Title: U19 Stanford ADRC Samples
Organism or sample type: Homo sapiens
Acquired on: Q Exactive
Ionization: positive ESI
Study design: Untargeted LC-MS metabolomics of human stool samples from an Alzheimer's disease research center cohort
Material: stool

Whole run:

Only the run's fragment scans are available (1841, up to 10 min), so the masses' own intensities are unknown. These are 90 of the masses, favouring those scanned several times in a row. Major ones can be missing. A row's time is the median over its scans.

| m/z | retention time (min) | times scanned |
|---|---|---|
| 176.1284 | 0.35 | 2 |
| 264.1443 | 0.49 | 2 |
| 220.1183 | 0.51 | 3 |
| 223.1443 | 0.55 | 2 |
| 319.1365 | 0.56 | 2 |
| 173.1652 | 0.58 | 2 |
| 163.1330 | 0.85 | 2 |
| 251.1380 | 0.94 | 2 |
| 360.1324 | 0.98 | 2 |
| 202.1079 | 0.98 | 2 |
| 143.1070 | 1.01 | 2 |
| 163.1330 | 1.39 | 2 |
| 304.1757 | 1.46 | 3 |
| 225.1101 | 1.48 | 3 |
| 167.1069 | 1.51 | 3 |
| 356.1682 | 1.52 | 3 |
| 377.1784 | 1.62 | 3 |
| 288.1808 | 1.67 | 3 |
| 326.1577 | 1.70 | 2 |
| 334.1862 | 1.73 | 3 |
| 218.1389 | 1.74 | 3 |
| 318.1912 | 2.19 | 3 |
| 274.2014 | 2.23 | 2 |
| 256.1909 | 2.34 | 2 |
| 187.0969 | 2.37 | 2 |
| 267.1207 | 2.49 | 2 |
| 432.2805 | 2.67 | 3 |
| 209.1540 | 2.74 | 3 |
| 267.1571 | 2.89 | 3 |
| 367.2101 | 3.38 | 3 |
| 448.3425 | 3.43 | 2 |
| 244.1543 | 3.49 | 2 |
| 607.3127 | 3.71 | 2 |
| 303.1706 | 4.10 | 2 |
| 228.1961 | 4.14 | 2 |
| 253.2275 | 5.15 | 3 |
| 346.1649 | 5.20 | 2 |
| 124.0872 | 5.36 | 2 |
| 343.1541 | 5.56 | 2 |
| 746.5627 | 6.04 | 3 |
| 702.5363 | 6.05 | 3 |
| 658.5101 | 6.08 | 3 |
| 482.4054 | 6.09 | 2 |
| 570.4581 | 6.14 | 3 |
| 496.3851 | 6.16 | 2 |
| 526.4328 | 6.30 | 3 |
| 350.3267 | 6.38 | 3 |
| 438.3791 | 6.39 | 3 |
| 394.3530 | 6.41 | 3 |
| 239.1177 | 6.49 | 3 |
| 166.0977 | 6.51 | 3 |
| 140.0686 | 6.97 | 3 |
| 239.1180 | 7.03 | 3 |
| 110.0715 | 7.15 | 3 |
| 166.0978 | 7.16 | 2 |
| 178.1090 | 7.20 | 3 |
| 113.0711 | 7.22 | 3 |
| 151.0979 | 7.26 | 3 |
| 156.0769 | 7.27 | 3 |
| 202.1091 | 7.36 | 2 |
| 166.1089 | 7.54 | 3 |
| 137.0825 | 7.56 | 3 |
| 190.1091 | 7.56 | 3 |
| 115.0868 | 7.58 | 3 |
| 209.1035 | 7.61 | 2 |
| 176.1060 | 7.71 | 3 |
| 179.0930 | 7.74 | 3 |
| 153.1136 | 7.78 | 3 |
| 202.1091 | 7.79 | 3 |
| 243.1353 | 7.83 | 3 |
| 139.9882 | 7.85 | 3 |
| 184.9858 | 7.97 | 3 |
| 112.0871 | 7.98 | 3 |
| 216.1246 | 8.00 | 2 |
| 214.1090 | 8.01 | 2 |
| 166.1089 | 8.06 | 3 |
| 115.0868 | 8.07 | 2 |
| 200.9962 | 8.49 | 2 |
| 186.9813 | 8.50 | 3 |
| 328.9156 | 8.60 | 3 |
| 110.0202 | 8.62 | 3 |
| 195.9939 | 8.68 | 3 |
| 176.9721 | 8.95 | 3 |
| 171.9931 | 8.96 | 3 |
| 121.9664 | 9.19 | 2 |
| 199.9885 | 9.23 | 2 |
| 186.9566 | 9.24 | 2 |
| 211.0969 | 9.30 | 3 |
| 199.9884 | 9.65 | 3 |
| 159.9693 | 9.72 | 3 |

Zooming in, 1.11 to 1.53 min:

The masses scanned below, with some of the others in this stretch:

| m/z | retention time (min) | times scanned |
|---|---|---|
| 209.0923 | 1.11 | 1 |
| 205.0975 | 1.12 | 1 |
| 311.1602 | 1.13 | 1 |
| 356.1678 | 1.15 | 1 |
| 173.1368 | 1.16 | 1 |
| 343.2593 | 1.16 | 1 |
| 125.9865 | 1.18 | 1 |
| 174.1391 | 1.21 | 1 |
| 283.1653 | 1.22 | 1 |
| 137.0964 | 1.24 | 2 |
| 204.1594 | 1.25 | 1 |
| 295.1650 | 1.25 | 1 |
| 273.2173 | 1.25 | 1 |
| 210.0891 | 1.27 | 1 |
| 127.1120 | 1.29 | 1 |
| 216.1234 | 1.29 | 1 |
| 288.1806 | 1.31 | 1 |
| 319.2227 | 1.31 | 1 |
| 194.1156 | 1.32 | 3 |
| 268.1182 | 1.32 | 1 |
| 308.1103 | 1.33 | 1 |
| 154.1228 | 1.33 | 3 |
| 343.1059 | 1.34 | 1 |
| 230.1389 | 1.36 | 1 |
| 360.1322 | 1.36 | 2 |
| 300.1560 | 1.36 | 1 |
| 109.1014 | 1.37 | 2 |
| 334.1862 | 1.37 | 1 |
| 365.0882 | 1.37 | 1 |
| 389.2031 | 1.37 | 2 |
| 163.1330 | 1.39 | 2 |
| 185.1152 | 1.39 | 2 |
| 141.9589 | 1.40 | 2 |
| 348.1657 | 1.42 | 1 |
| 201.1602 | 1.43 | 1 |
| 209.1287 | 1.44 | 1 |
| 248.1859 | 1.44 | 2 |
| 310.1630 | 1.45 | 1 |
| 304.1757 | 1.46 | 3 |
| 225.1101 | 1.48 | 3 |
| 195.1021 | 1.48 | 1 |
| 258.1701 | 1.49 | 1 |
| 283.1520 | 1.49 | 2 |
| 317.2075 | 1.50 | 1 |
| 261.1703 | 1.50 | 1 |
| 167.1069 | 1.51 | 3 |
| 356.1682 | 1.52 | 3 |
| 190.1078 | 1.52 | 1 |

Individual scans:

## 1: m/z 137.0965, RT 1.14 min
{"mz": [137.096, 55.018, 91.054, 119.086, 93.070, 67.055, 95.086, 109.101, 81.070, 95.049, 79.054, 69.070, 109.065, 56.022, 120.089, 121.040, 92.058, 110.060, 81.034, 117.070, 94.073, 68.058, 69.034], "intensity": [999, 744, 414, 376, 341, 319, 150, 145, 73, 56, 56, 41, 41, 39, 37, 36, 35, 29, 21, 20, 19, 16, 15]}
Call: The ion is C9H13O+. Possibly formed in the source. Estimated probability 0.99.
Assigned peaks:
m/z 55.018 C3H3O+
m/z 67.055 C5H7+
m/z 69.070 C5H9+
m/z 79.054 C6H7+
m/z 81.070 C6H9+
m/z 91.054 C7H7+
m/z 93.070 C7H9+
m/z 95.049 C6H7O+
m/z 95.086 C7H11+
m/z 109.065 C7H9O+
m/z 109.101 C8H13+
m/z 119.086 C9H11+
m/z 137.096 C9H13O+ (precursor)

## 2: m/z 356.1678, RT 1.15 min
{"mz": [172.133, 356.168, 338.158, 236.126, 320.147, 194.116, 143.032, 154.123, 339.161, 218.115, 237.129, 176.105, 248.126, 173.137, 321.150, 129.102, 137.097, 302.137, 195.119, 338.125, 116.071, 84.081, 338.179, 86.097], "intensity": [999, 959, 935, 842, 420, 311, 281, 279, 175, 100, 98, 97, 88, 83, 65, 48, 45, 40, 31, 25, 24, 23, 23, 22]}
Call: C15H27NNaO7+; most likely C15H27NO7 as [M+Na]+. No structure assigned. Estimated probability 0.93.
Assigned peaks:
m/z 137.097 C9H13O+
m/z 143.032 C4H8NaO4+
m/z 154.123 C9H16NO+
m/z 172.133 C9H18NO2+
m/z 176.105 C9H15NNaO+
m/z 194.116 C9H17NNaO2+
m/z 218.115 C11H17NNaO2+
m/z 236.126 C11H19NNaO3+
m/z 248.126 C12H19NNaO3+
m/z 338.158 C15H25NNaO6+
m/z 356.168 C15H27NNaO7+ (precursor)

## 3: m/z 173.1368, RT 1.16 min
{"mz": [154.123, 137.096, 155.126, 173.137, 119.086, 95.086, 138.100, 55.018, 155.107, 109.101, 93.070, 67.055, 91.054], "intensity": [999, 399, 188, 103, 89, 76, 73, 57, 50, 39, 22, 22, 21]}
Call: [M+H]+ of C9H17NO2, probably gabapentin, NCC1(CC(=O)O)CCCCC1. Estimated probability 0.82. Class: Carboxylic acids and derivatives. The selected precursor is its M+1 isotope peak.

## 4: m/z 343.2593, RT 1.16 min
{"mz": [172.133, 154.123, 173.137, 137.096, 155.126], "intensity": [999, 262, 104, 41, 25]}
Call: The ion is C18H35N2O4+. Estimated probability 1.00. Class: Carboxylic acids and derivatives.
Assigned peaks:
m/z 137.096 C9H13O+
m/z 154.123 C9H16NO+
m/z 172.133 C9H18NO2+

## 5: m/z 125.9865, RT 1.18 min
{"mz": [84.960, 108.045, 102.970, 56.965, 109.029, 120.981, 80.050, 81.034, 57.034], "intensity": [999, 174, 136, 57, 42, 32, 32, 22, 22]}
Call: Reads as calcium adduct ion (CaC3H4NO2+). Estimated probability 0.65.

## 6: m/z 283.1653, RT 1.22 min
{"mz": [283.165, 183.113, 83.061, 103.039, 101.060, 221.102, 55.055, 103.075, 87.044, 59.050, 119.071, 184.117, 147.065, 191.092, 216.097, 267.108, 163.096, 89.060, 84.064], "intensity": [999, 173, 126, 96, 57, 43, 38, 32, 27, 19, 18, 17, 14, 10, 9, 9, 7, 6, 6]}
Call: The ion is C14H23N2O4+. Another ion of the same compound would help confirm this. Estimated probability 0.94.
Assigned peaks:
m/z 55.055 C4H7+
m/z 59.050 C3H7O+
m/z 83.061 C4H7N2+
m/z 87.044 C4H7O2+
m/z 101.060 C5H9O2+
m/z 103.039 C4H7O3+
m/z 103.075 C5H11O2+
m/z 119.071 C5H11O3+
m/z 147.065 C6H11O4+
m/z 183.113 C9H15N2O2+
m/z 283.165 C14H23N2O4+ (precursor)

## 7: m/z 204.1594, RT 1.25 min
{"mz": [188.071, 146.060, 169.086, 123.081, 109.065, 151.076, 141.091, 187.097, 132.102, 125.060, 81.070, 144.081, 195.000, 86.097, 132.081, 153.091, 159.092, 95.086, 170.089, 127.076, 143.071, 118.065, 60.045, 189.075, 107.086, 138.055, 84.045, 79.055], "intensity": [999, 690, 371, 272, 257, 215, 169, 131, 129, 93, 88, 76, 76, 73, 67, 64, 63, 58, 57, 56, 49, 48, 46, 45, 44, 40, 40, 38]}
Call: The ion is C10H22NO3+. Another ion of the same compound would help confirm this. Much of the strong signal is not assigned to this ion.

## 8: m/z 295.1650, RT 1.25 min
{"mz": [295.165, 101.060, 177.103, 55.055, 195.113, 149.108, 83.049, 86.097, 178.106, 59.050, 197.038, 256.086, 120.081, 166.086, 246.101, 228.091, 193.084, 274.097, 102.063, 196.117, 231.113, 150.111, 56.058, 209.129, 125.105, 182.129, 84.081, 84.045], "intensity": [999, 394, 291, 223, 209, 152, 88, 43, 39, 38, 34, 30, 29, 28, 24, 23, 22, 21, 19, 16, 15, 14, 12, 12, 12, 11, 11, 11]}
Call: The ion is C15H23N2O4+. Estimated probability 0.95.
Assigned peaks:
m/z 55.055 C4H7+
m/z 59.050 C3H7O+
m/z 83.049 C5H7O+
m/z 86.097 C5H12N+
m/z 101.060 C5H9O2+
m/z 120.081 C8H10N+
m/z 149.108 C9H13N2+
m/z 166.086 C9H12NO2+
m/z 177.103 C10H13N2O+
m/z 195.113 C10H15N2O2+
m/z 295.165 C15H23N2O4+ (precursor)

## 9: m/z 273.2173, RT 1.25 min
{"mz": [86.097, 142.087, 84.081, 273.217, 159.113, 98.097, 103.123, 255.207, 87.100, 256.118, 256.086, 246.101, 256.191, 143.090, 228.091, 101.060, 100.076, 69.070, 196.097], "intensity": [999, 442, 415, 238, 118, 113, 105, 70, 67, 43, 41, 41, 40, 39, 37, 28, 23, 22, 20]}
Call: C14H29N2O3+; most likely C14H28N2O3 as [M+H]+. No structure assigned. Estimated probability 0.88.
Assigned peaks:
m/z 84.081 C5H10N+
m/z 86.097 C5H12N+
m/z 98.097 C6H12N+
m/z 103.123 C5H15N2+
m/z 142.087 C7H12NO2+
m/z 159.113 C7H15N2O2+
m/z 255.207 C14H27N2O2+
m/z 256.191 C14H26NO3+
m/z 273.217 C14H29N2O3+ (precursor)

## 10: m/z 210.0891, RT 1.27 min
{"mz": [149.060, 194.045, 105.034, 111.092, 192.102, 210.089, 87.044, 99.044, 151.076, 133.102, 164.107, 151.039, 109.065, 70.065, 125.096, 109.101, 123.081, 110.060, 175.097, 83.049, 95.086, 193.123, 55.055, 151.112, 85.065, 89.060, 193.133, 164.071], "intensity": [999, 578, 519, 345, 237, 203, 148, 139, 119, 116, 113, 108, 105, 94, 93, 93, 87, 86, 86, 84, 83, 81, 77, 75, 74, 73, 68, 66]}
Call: Best ion formula, uncertain: C9H17KNO2+. Another ion of the same compound would help confirm this.

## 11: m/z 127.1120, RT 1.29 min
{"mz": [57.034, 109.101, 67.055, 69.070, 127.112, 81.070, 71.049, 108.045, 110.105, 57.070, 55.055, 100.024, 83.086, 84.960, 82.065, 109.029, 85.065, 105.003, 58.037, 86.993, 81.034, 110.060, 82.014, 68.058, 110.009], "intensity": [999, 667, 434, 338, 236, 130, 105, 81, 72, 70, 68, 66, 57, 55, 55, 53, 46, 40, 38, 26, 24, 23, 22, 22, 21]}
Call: The ion is C8H15O+. Estimated probability 1.00.
Assigned peaks:
m/z 55.055 C4H7+
m/z 57.034 C3H5O+
m/z 57.070 C4H9+
m/z 67.055 C5H7+
m/z 69.070 C5H9+
m/z 71.049 C4H7O+
m/z 81.070 C6H9+
m/z 83.086 C6H11+
m/z 85.065 C5H9O+
m/z 109.101 C8H13+
m/z 127.112 C8H15O+ (precursor)

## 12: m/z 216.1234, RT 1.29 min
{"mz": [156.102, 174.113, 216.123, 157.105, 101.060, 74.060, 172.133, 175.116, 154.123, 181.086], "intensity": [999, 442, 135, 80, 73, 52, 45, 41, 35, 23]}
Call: C10H18NO4+; most likely C10H17NO4 as [M+H]+. No structure assigned. Estimated probability 0.75.
Assigned peaks:
m/z 74.060 C3H8NO+
m/z 101.060 C5H9O2+
m/z 156.102 C8H14NO2+
m/z 172.133 C9H18NO2+
m/z 174.113 C8H16NO3+
m/z 216.123 C10H18NO4+ (precursor)

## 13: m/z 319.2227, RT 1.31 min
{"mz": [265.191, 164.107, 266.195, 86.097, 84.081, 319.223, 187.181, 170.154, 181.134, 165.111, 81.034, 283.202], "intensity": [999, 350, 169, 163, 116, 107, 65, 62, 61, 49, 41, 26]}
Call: Precursor loses 3 H2O to 265.191. Candidate ion formulas, none certain: C15H31N2O5+, score 0.53. Top candidate: [M+H]+ of C15H30N2O5. If C15H31N2O5+: assigned product ions: 265.191 C15H25N2O2+, 187.181 C10H23N2O+, 170.154 C10H20NO+, 164.107 C10H14NO+, 86.097 C5H12N+, 84.081 C5H10N+, 81.034 C5H5O+. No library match.

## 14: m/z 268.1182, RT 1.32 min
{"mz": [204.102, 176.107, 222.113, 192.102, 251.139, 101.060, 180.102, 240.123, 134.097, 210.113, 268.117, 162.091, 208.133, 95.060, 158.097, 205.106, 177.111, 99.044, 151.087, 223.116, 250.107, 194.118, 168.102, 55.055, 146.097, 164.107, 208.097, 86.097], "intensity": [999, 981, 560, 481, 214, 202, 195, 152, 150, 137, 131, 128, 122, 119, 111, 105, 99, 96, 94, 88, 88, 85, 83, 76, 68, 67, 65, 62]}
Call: The ion is C13H18NO5+. Estimated probability 0.99.
Assigned peaks:
m/z 55.055 C4H7+
m/z 86.097 C5H12N+
m/z 99.044 C5H7O2+
m/z 101.060 C5H9O2+
m/z 134.097 C9H12N+
m/z 146.097 C10H12N+
m/z 158.097 C11H12N+
m/z 162.091 C10H12NO+
m/z 164.107 C10H14NO+
m/z 168.102 C9H14NO2+
m/z 176.107 C11H14NO+
m/z 180.102 C10H14NO2+
m/z 192.102 C11H14NO2+
m/z 194.118 C11H16NO2+
m/z 204.102 C12H14NO2+
m/z 208.097 C11H14NO3+
m/z 210.113 C11H16NO3+
m/z 222.113 C12H16NO3+
m/z 240.123 C12H18NO4+
m/z 250.107 C13H16NO4+
m/z 268.117 C13H18NO5+ (precursor)

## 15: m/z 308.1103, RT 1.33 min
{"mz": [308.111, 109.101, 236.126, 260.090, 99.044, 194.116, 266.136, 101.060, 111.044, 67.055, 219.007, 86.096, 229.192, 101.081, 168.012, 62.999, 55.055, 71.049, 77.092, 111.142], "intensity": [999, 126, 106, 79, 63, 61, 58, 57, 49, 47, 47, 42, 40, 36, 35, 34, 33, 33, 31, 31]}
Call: Best ion formula, uncertain: C13H19NNaO6+. This scan alone may not settle the call. Estimated probability 0.75.
Assigned peaks:
m/z 55.055 C4H7+
m/z 67.055 C5H7+
m/z 71.049 C4H7O+
m/z 86.096 C5H12N+
m/z 99.044 C5H7O2+
m/z 101.060 C5H9O2+
m/z 109.101 C8H13+
m/z 111.044 C6H7O2+
m/z 194.116 C9H17NNaO2+
m/z 236.126 C11H19NNaO3+
m/z 260.090 C12H15NNaO4+
m/z 308.111 C13H19NNaO6+ (precursor)

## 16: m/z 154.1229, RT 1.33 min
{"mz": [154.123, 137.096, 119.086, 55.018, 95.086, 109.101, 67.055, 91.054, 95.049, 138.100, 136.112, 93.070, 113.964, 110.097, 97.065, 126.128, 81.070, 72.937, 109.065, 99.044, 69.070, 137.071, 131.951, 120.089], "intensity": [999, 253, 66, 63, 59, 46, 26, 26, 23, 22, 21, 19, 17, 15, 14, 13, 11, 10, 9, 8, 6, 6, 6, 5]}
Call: The ion is C9H16NO+. Estimated probability 1.00.
Assigned peaks:
m/z 55.018 C3H3O+
m/z 67.055 C5H7+
m/z 81.070 C6H9+
m/z 91.054 C7H7+
m/z 93.070 C7H9+
m/z 95.049 C6H7O+
m/z 95.086 C7H11+
m/z 97.065 C6H9O+
m/z 109.101 C8H13+
m/z 110.097 C7H12N+
m/z 119.086 C9H11+
m/z 126.128 C8H16N+
m/z 136.112 C9H14N+
m/z 137.096 C9H13O+
m/z 154.123 C9H16NO+ (precursor)

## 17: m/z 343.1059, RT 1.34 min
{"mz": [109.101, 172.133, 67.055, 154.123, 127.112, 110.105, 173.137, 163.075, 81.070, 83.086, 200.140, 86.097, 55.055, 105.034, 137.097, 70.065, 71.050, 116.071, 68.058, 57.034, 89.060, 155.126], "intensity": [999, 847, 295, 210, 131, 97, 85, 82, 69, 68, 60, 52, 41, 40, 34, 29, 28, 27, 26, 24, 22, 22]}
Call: C12H23O9S+; most likely C12H22O9S as [M+H]+. No structure assigned. Another ion of the same compound would help confirm this. Estimated probability 0.91.
Assigned peaks:
m/z 55.055 C4H7+
m/z 67.055 C5H7+
m/z 81.070 C6H9+
m/z 83.086 C6H11+
m/z 105.034 C7H5O+
m/z 109.101 C8H13+
m/z 127.112 C8H15O+
m/z 163.075 C10H11O2+

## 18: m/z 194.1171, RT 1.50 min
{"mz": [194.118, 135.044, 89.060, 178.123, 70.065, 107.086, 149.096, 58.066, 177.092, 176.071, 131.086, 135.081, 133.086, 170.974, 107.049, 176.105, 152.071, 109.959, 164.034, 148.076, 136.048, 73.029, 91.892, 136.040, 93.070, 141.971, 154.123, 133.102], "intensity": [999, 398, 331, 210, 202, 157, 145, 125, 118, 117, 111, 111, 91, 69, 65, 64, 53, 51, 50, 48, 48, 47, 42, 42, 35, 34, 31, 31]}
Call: Best ion formula, uncertain: C11H16NO2+. Possibly formed in the source. Estimated probability 0.60.
Assigned peaks:
m/z 58.066 C3H8N+
m/z 70.065 C4H8N+
m/z 73.029 C3H5O2+
m/z 93.070 C7H9+
m/z 107.049 C7H7O+
m/z 107.086 C8H11+
m/z 131.086 C10H11+
m/z 133.102 C10H13+
m/z 135.044 C8H7O2+
m/z 135.081 C9H11O+
m/z 136.040 C7H6NO2+
m/z 148.076 C9H10NO+
m/z 149.096 C10H13O+
m/z 152.071 C8H10NO2+
m/z 177.092 C11H13O2+
m/z 194.118 C11H16NO2+ (precursor)

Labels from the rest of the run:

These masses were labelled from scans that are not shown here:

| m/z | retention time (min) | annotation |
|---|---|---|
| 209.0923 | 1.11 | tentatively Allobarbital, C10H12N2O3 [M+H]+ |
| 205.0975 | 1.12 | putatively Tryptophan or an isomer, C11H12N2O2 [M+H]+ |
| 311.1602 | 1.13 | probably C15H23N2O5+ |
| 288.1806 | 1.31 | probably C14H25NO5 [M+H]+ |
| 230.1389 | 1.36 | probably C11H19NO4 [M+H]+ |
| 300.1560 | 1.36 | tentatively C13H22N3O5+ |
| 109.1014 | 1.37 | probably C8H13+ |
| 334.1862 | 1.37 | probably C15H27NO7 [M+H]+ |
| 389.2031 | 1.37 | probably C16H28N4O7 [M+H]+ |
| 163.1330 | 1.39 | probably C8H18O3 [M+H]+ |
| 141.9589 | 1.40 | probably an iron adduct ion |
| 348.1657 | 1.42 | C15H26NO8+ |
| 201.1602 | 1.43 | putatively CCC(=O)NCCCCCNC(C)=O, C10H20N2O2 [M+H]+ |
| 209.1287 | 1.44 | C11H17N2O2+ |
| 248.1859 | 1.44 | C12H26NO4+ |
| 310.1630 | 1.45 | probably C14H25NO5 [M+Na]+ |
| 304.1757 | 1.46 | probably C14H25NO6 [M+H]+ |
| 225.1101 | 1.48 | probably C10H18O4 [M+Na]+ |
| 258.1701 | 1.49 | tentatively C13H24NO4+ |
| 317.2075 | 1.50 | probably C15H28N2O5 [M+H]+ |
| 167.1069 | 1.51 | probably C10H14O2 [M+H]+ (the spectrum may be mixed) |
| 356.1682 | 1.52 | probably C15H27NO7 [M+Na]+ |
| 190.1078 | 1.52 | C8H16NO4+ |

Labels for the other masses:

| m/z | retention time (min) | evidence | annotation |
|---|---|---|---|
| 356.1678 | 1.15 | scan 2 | probably C15H27NO7 [M+Na]+ |
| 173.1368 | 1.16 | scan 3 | perhaps an isotope peak of C9H18NO2+ |
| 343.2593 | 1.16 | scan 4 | C18H35N2O4+ |
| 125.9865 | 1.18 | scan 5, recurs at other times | probably a calcium adduct ion (perhaps background, or a peak's tail) |
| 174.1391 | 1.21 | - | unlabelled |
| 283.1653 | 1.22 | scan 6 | probably C14H23N2O4+ |
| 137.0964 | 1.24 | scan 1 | C9H13O+ |
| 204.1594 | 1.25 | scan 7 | probably C10H22NO3+ (the spectrum may be mixed) |
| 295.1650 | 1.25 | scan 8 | C15H23N2O4+ |
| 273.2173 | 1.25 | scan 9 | probably C14H28N2O3 [M+H]+ |
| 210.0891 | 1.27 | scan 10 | tentatively C9H17KNO2+ |
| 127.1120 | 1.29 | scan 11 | C8H15O+ |
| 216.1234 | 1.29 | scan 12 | probably C10H17NO4 [M+H]+ |
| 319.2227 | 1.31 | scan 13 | unlabelled |
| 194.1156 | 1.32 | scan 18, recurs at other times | tentatively C11H16NO2+ (perhaps background, or a peak's tail) |
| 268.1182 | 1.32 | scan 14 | C13H18NO5+ |
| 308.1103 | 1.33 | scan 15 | tentatively C13H19NNaO6+ |
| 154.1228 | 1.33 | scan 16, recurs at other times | C9H16NO+ (perhaps background, or a peak's tail) |
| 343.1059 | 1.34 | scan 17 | probably C12H22O9S [M+H]+ |
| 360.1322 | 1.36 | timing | probably [M+NH4]+ of the molecule that gives 343.1059 (C12H22O9S) |
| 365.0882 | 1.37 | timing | probably [M+Na]+ of the molecule that gives 343.1059 (C12H22O9S) |
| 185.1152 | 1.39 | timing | probably [M+Na]+ of the molecule that gives 163.1330 (C8H18O3) |
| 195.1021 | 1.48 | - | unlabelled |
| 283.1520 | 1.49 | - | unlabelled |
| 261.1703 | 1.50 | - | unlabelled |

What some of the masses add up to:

- At 1.34 min, 3 masses probably come from one molecule, C12H22O9S: 343.1059 [M+H]+, 365.0882 [M+Na]+ and 360.1322 [M+NH4]+.
- At 1.39 min, 2 masses probably come from one molecule, C8H18O3: 163.1330 [M+H]+ and 185.1152 [M+Na]+.